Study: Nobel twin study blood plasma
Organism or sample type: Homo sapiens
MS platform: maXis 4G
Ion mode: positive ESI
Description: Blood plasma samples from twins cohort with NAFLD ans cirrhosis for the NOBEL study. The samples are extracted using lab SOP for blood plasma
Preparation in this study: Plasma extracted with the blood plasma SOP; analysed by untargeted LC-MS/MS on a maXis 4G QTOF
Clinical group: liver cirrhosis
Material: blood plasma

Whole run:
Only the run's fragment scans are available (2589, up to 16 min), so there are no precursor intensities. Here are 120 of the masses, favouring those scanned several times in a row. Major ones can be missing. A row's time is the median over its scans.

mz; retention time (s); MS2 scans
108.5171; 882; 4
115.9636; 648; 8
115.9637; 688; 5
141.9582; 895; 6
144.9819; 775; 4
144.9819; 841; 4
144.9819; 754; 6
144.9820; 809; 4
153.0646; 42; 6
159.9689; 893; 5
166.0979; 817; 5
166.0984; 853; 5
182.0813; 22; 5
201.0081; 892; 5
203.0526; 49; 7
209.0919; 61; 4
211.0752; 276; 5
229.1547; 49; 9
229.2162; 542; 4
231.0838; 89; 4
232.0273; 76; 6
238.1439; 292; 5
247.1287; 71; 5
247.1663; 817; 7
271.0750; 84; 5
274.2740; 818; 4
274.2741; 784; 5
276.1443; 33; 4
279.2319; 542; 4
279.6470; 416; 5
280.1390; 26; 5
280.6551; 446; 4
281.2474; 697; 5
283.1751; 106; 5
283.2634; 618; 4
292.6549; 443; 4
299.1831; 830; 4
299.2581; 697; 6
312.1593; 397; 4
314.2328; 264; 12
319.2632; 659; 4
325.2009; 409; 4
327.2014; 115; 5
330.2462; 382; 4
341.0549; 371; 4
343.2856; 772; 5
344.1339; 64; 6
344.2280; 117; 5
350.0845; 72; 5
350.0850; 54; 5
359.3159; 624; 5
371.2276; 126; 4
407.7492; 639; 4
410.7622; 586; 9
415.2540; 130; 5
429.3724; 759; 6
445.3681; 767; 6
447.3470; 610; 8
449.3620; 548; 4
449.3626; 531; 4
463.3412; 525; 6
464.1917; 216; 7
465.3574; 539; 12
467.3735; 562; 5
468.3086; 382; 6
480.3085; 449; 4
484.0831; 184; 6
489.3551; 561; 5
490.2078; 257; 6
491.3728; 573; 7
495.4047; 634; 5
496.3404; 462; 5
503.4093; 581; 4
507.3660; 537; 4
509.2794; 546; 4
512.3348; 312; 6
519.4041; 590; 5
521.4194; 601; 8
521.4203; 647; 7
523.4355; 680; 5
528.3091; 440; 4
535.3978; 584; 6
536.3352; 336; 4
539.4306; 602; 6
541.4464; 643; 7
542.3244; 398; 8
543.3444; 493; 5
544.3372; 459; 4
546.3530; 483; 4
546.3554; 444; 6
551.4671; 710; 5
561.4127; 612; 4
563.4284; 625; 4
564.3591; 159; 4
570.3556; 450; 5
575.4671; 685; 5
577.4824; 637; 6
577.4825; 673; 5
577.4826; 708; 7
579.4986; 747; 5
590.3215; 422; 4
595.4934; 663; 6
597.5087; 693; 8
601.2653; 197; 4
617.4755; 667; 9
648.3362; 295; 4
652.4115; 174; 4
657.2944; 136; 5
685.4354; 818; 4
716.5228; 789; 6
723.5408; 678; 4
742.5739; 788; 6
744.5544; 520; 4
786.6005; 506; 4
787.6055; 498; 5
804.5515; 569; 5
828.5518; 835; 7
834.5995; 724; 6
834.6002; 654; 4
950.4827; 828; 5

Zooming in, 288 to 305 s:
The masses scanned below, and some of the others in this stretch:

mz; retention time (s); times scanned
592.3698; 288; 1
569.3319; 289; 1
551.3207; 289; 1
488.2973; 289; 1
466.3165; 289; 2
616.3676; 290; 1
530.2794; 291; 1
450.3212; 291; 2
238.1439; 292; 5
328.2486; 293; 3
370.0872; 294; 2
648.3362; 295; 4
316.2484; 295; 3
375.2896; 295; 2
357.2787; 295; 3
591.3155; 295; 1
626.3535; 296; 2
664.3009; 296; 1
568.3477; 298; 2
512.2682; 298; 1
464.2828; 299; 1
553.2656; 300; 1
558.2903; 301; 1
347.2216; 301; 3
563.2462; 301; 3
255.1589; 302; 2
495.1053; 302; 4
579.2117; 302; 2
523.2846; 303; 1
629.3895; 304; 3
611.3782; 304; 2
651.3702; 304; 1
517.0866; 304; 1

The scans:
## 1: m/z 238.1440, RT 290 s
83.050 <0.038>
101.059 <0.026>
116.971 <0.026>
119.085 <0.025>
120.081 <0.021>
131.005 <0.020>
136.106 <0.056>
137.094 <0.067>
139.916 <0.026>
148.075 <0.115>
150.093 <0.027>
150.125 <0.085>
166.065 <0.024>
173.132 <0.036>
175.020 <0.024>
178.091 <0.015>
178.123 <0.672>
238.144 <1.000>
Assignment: Ion formula probably C13H20NO3+. Estimated probability 0.85.
Assigned peaks: m/z 238.144 C13H20NO3+ precursor; m/z 178.123 C11H16NO+ (C2H4O2 lost); m/z 148.075 C9H10NO+ (C4H10O2 lost)

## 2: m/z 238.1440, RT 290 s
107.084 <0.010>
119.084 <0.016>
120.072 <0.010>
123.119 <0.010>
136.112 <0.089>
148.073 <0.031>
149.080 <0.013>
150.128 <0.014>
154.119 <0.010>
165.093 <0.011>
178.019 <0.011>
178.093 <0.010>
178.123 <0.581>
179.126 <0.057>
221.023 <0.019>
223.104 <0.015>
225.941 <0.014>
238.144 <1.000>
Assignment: Ion C13H20NO3+, likely [M+H]+ of C13H19NO3; structure open. A better scan would help confirm this. Estimated probability 0.83.
Assigned peaks: m/z 238.144 C13H20NO3+ precursor; m/z 178.123 C11H16NO+ (C2H4O2 lost); m/z 136.112 C9H14N+ (C4H6O3 lost)

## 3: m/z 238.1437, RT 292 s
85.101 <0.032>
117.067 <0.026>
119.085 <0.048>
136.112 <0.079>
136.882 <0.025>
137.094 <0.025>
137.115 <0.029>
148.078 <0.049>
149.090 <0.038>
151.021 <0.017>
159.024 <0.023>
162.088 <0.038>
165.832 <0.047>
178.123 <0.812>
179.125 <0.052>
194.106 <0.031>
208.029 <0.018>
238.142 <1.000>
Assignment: Ion C13H20NO3+, likely [M+H]+ of C13H19NO3; structure open. A better scan would help confirm this. Estimated probability 0.79.
Assigned peaks: m/z 238.142 C13H20NO3+ precursor; m/z 178.123 C11H16NO+ (C2H4O2 lost); m/z 136.112 C9H14N+ (C4H6O3 lost); m/z 119.085 C9H11+ (C4H9NO3 lost)

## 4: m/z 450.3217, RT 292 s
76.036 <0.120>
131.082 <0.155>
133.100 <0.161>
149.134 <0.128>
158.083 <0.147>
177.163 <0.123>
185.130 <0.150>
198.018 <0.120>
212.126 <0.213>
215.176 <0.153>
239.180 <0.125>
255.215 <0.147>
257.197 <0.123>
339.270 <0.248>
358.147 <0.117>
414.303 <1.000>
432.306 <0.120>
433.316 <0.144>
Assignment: The ion is C26H44NO5+.

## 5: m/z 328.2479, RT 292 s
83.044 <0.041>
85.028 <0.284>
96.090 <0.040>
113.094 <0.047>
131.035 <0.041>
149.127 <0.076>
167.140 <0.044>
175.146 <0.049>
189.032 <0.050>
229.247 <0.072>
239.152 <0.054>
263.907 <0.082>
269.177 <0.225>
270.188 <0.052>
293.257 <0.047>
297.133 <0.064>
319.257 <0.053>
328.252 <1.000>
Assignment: By mass alone: 85.028 C4H5O2+.

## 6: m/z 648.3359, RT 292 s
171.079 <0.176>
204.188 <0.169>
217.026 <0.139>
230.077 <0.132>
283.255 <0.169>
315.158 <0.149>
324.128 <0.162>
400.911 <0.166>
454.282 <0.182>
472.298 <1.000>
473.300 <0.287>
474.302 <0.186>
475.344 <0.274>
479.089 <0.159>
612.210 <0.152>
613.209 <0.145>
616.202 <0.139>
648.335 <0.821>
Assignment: Ion formula probably C32H51NNaO11+. A better scan would help confirm this.

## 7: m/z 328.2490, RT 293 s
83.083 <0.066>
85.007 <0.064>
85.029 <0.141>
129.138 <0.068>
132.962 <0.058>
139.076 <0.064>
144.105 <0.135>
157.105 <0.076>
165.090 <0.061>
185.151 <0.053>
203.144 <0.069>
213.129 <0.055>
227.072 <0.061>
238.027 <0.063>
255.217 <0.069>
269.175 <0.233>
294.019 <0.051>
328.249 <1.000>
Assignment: The ion is C18H34NO4+. A better scan would help confirm this.

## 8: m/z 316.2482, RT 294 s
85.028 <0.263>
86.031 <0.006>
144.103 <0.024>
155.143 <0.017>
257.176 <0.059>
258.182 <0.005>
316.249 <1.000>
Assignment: The ion is C17H34NO4+. Estimated probability 1.00. Class: Fatty Acyls.
Assigned peaks: m/z 316.249 C17H34NO4+ precursor; m/z 155.143 C10H19O+ (C7H15NO3 lost); m/z 85.028 C4H5O2+

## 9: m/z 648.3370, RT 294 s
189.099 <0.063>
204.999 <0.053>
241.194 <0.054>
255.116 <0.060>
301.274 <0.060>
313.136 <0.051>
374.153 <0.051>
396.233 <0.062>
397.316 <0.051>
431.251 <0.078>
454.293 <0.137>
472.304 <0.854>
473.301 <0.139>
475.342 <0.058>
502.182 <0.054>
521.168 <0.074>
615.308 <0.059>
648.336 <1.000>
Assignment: Ion C32H51NNaO11+, likely [M+Na]+ of C32H51NO11; structure open. A better scan would help confirm this. Estimated probability 0.73.
Assigned peaks: m/z 648.336 C32H51NNaO11+ precursor; m/z 472.304 C28H42NO5+ (C4H9NaO6 lost); m/z 255.116 C20H15+; m/z 241.194 C18H25+
Structure candidates for C32H51NO11 [M+Na]+, most likely first: CC(CCC(=O)NCC(=O)O)C1CCC2C3CCC4CC(OC5OC(C(=O)O)C(O)C(O)C5O)CCC4(C)C3CC(O)C12C (in silico), p=0.06; Glycochenodeoxycholic acid 3-glucuronide, CC(CCC(=O)NCC(=O)O)C1CCC2C3C(O)CC4CC(OC5OC(C(=O)O)C(O)C(O)C5O)CCC4(C)C3CCC12C, p=0.04; none of these, p=0.90

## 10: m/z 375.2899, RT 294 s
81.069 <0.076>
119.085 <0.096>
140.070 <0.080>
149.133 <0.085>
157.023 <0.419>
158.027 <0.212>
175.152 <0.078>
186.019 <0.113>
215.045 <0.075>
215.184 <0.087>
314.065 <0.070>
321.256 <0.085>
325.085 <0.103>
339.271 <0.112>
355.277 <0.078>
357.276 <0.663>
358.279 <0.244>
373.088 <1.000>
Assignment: Ion formula probably C24H39O3+. Much of the strong signal is not assigned to this ion.

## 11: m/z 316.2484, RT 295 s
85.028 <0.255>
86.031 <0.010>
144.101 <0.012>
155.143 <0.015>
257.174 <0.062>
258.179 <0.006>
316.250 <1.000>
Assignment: acylcarnitine; CAR 10:0; C17H33NO4; [M+H]+. Branching and the place of the chain on the backbone are not determined.
Assigned peaks: m/z 316.250 C17H34NO4+ precursor; m/z 257.174 C14H25O4+ (C3H9N lost); m/z 155.143 C10H19O+ (C7H15NO3 lost); m/z 144.101 C7H14NO2+ (C10H20O2 lost); m/z 85.028 C4H5O2+

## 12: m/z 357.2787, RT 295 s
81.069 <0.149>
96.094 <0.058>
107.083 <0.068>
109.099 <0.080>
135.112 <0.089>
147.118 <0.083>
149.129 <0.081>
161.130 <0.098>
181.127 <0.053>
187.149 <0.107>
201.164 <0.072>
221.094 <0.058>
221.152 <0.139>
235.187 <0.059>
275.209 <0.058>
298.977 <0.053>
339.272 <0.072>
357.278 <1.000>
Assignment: The ion is C24H37O2+.

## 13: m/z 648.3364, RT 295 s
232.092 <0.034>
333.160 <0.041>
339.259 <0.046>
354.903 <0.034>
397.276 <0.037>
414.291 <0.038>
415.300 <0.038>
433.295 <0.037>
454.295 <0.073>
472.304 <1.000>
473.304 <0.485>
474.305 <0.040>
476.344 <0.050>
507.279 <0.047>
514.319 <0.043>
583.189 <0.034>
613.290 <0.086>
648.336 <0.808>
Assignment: Ion formula probably C32H51NNaO11+. Estimated probability 0.58.
Assigned peaks: m/z 648.336 C32H51NNaO11+ precursor; m/z 507.279 C24H43O11+ (C8H8NNa lost); m/z 454.295 C28H40NO4+

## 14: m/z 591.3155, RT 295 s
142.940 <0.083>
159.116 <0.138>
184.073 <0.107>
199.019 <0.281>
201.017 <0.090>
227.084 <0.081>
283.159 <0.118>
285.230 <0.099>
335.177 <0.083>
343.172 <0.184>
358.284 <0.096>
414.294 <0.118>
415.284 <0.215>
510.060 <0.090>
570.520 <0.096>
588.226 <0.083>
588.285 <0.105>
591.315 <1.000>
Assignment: Losses from the precursor: C6H8O6 to 415.284.

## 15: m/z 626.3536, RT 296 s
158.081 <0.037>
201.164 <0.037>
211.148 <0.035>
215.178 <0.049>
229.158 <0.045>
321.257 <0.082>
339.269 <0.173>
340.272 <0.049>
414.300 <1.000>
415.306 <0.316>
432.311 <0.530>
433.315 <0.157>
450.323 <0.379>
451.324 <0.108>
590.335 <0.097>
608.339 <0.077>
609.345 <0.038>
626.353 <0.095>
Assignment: Appears at about the same time as scan 9, and the two masses fit one molecule, C32H51NO11, as [M+Na]+ there and [M+H]+ here. That would make the ion C32H52NO11+.
Assigned peaks: m/z 626.353 C32H52NO11+ precursor; m/z 432.311 C26H42NO4+ (C6H10O7 lost); m/z 414.300 C26H40NO3+; m/z 321.257 C24H33+; m/z 229.158 C16H21O+; m/z 215.178 C16H23+
Structure candidates for C32H51NO11 [M+H]+, most likely first: Glycochenodeoxycholic acid 3-glucuronide, CC(CCC(=O)NCC(=O)O)C1CCC2C3C(O)CC4CC(OC5OC(C(=O)O)C(O)C(O)C5O)CCC4(C)C3CCC12C, p=0.14; CC(CCC(=O)NCC(=O)O)C1CCC2C3CCC4CC(OC5OC(C(=O)O)C(O)C(O)C5O)CCC4(C)C3CC(O)C12C (in silico), p=0.08; none of these, p=0.78

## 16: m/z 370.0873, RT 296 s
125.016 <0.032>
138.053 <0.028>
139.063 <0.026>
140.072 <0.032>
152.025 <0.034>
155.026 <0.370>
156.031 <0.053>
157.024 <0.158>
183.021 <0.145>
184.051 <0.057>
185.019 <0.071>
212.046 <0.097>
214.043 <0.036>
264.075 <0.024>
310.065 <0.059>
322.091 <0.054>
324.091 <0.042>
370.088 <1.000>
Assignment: Ion formula probably C17H21ClNO4S+. A better scan would help confirm this. Estimated probability 0.79.
Assigned peaks: m/z 370.088 C17H21ClNO4S+ precursor; m/z 310.065 C15H17ClNO2S+ (C2H4O2 lost); m/z 184.051 C9H11ClNO+ (C8H10O3S lost); m/z 183.021 C9H8ClO2+ (C8H13NO2S lost); m/z 155.026 C8H8ClO+

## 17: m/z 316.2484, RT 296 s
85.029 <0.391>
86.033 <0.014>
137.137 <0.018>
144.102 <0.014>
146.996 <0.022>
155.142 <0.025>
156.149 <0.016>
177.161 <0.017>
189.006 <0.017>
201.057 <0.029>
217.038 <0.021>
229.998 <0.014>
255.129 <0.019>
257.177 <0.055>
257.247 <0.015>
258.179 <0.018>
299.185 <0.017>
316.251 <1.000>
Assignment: Ranked ion formulas (unconfirmed): C17H34NO4+, score 0.32. By mass alone: 155.142 C10H19O+, 85.029 C4H5O2+.

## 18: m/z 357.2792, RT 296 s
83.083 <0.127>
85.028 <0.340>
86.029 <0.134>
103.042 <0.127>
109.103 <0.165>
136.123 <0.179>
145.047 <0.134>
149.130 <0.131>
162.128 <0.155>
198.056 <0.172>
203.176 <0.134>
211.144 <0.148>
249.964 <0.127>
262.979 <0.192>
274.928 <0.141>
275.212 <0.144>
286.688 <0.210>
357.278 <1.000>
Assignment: The ion is C24H37O2+. A better scan would help confirm this. Much of the strong signal is not assigned to this ion.

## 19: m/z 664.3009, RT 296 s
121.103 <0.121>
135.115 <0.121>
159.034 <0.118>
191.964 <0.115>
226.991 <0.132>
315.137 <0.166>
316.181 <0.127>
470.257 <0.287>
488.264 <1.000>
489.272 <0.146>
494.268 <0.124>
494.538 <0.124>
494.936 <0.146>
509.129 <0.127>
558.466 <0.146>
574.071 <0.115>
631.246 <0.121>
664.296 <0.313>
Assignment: Unknown.

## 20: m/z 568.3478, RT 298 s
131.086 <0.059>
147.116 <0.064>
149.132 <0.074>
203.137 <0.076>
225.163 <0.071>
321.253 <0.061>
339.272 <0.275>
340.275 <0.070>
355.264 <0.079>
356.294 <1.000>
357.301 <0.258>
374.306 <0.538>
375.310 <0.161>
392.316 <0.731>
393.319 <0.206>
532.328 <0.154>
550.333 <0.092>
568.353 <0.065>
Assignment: Ion C30H50NO9+, likely [M+H]+ of C30H49NO9; structure open. Estimated probability 0.93. Class: Steroids and steroid derivatives.
Assigned peaks: m/z 568.353 C30H50NO9+ precursor; m/z 392.316 C24H42NO3+ (C6H8O6 lost); m/z 357.301 C24H39NO+•; m/z 356.294 C24H38NO+; m/z 225.163 C17H21+; m/z 149.132 C11H17+; m/z 147.116 C11H15+; m/z 131.086 C10H11+
Structure candidates for C30H49NO9 [M+H]+, most likely first: CC(CCC(N)=O)C1CCC2C3CCC4CC(OC5OC(C(=O)O)C(O)C(O)C5O)CCC4(C)C3CC(O)C12C (in silico), p=0.12; none of these, p=0.88

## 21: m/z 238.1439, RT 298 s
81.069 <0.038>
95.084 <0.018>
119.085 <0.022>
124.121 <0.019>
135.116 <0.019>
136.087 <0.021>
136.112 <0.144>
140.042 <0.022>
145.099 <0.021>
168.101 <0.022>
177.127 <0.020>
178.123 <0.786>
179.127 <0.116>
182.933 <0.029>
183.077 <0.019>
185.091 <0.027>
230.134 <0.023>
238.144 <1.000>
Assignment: Ion C13H20NO3+, likely [M+H]+ of C13H19NO3; structure open. A better scan would help confirm this. Estimated probability 0.79.
Assigned peaks: m/z 238.144 C13H20NO3+ precursor; m/z 178.123 C11H16NO+ (C2H4O2 lost); m/z 136.112 C9H14N+ (C4H6O3 lost); m/z 81.069 C6H9+ (C7H11NO3 lost)

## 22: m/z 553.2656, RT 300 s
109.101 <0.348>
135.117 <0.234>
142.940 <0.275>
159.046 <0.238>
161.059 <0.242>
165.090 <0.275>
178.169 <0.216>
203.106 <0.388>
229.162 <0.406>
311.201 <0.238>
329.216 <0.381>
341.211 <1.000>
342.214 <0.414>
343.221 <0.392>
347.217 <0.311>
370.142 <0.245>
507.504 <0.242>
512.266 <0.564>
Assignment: By mass alone: 135.117 C10H15+, 109.101 C8H13+.

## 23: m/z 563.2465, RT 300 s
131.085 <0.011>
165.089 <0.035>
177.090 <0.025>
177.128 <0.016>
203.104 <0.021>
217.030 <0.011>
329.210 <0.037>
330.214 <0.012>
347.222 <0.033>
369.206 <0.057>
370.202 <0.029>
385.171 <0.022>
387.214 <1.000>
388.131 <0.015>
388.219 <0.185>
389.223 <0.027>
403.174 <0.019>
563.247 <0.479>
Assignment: Ion C27H40NaO11+, likely [M+Na]+ of C27H40O11; structure open. Estimated probability 0.93.
Assigned peaks: m/z 563.247 C27H40NaO11+ precursor; m/z 387.214 C21H32NaO5+ (C6H8O6 lost); m/z 369.206 C23H29O4+

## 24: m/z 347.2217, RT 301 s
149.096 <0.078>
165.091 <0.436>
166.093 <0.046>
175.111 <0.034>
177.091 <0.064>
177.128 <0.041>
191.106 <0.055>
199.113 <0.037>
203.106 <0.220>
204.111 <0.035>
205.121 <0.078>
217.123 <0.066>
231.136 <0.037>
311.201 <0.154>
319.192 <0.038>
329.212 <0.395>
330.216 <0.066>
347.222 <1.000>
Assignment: Ion C21H31O4+, likely [M+H]+ of C21H30O4; structure open. Estimated probability 0.93.
Assigned peaks: m/z 347.222 C21H31O4+ precursor; m/z 311.201 C21H27O2+ (2 H2O lost); m/z 205.121 C13H17O2+ (C8H14O2 lost); m/z 203.106 C13H15O2+ (C8H16O2 lost); m/z 191.106 C12H15O2+ (C9H16O2 lost); m/z 177.128 C12H17O+ (C9H14O3 lost); m/z 177.091 C11H13O2+ (C10H18O2 lost); m/z 175.111 C12H15O+ (C9H16O3 lost); m/z 165.091 C10H13O2+ (C11H18O2 lost); m/z 149.096 C10H13O+ (C11H18O3 lost)
Structure candidates for C21H30O4 [M+H]+, most likely first: Cc1c(C)c2c(c(C)c1O)C=CC(C)(CCCC(C)CCC(=O)O)O2 (in silico), p=0.13; none of these, p=0.87

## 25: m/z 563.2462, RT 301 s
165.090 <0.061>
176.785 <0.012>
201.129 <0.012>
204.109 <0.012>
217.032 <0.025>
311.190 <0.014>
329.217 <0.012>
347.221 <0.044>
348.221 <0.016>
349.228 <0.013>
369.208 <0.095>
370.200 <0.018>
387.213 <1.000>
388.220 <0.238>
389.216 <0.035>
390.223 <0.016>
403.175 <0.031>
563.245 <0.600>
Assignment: Ion C27H40NaO11+, likely [M+Na]+ of C27H40O11; structure open. Estimated probability 0.92.
Assigned peaks: m/z 563.245 C27H40NaO11+ precursor; m/z 387.213 C21H32NaO5+ (C6H8O6 lost); m/z 347.221 C21H31O4+; m/z 165.090 C10H13O2+

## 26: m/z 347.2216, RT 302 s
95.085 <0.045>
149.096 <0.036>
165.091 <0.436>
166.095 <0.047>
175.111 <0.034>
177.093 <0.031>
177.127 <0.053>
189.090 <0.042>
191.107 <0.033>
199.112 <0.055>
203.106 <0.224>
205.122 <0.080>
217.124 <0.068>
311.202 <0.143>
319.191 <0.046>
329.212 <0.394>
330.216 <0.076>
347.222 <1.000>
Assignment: Ion C21H31O4+, likely [M+H]+ of C21H30O4; structure open. Estimated probability 0.93.
Assigned peaks: m/z 347.222 C21H31O4+ precursor; m/z 319.191 C19H27O4+ (C2H4 lost); m/z 205.122 C13H17O2+ (C8H14O2 lost); m/z 203.106 C13H15O2+ (C8H16O2 lost); m/z 199.112 C14H15O+ (C7H16O3 lost); m/z 191.107 C12H15O2+ (C9H16O2 lost); m/z 189.090 C12H13O2+ (C9H18O2 lost); m/z 177.127 C12H17O+ (C9H14O3 lost); m/z 175.111 C12H15O+ (C9H16O3 lost); m/z 165.091 C10H13O2+ (C11H18O2 lost); m/z 149.096 C10H13O+ (C11H18O3 lost); m/z 95.085 C7H11+
Structure candidates for C21H30O4 [M+H]+, most likely first: Cc1c(C)c2c(c(C)c1O)C=CC(C)(CCCC(C)CCC(=O)O)O2 (in silico), p=0.13; none of these, p=0.87

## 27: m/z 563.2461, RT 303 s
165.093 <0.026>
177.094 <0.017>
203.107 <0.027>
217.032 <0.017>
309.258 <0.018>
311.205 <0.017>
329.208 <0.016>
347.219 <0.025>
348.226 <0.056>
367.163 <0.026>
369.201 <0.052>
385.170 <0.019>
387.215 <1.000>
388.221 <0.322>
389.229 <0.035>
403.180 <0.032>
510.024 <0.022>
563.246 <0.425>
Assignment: Ion C27H40NaO11+, likely [M+Na]+ of C27H40O11; structure open. Estimated probability 0.92.
Assigned peaks: m/z 563.246 C27H40NaO11+ precursor; m/z 388.221 C21H33NaO5+•; m/z 387.215 C23H31O5+ (C4H9NaO6 lost)

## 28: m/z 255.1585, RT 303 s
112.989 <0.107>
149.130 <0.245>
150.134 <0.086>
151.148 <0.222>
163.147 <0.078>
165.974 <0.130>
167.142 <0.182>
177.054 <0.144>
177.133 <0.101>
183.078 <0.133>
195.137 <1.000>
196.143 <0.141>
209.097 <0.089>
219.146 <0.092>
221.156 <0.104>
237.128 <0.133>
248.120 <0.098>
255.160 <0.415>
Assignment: The ion is C14H23O4+. A better scan would help confirm this.

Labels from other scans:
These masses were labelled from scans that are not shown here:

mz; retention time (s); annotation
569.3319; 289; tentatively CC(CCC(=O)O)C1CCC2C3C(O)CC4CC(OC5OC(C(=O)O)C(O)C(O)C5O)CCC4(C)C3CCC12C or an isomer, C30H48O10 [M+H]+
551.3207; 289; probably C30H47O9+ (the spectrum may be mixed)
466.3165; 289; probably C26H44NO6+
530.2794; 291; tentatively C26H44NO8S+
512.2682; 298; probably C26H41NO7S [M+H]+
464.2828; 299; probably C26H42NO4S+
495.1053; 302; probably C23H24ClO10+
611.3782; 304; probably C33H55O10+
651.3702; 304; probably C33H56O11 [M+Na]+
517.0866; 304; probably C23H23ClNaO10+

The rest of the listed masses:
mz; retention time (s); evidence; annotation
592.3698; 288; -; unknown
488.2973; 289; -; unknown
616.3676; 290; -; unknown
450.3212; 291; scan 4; probably C26H44NO5+
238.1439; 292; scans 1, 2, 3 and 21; probably C13H19NO3 [M+H]+
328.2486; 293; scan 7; probably C18H34NO4+
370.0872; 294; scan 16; tentatively C17H21ClNO4S+
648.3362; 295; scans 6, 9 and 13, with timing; probably [M+Na]+ of the molecule that gives 626.3535 (C32H51NO11)
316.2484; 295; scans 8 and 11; CAR 10:0, C17H33NO4 [M+H]+
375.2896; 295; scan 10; tentatively C24H39O3+ (the spectrum may be mixed)
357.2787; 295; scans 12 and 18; probably C24H37O2+
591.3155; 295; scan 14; unknown
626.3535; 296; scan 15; probably C32H51NO11 [M+H]+
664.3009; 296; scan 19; unknown
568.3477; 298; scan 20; probably C30H49NO9 [M+H]+
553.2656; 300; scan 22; unknown
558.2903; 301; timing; probably [M+NH4]+ of the molecule that gives 563.2462 (C27H40O11)
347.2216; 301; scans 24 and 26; probably C21H30O4 [M+H]+
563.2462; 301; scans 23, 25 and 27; probably C27H40O11 [M+Na]+
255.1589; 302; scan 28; probably C14H23O4+
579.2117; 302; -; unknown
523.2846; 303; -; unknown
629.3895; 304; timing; probably [M+H]+ of the molecule that gives 651.3702 (C33H56O11)

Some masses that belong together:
- At 296 s, 2 masses probably come from one molecule, C32H51NO11: 626.3535 [M+H]+ and 648.3362 [M+Na]+.
- At 301 s, 2 masses probably come from one molecule, C27H40O11: 563.2462 [M+Na]+ and 558.2903 [M+NH4]+.
- At 304 s, 2 masses probably come from one molecule, C33H56O11: 651.3702 [M+Na]+ and 629.3895 [M+H]+.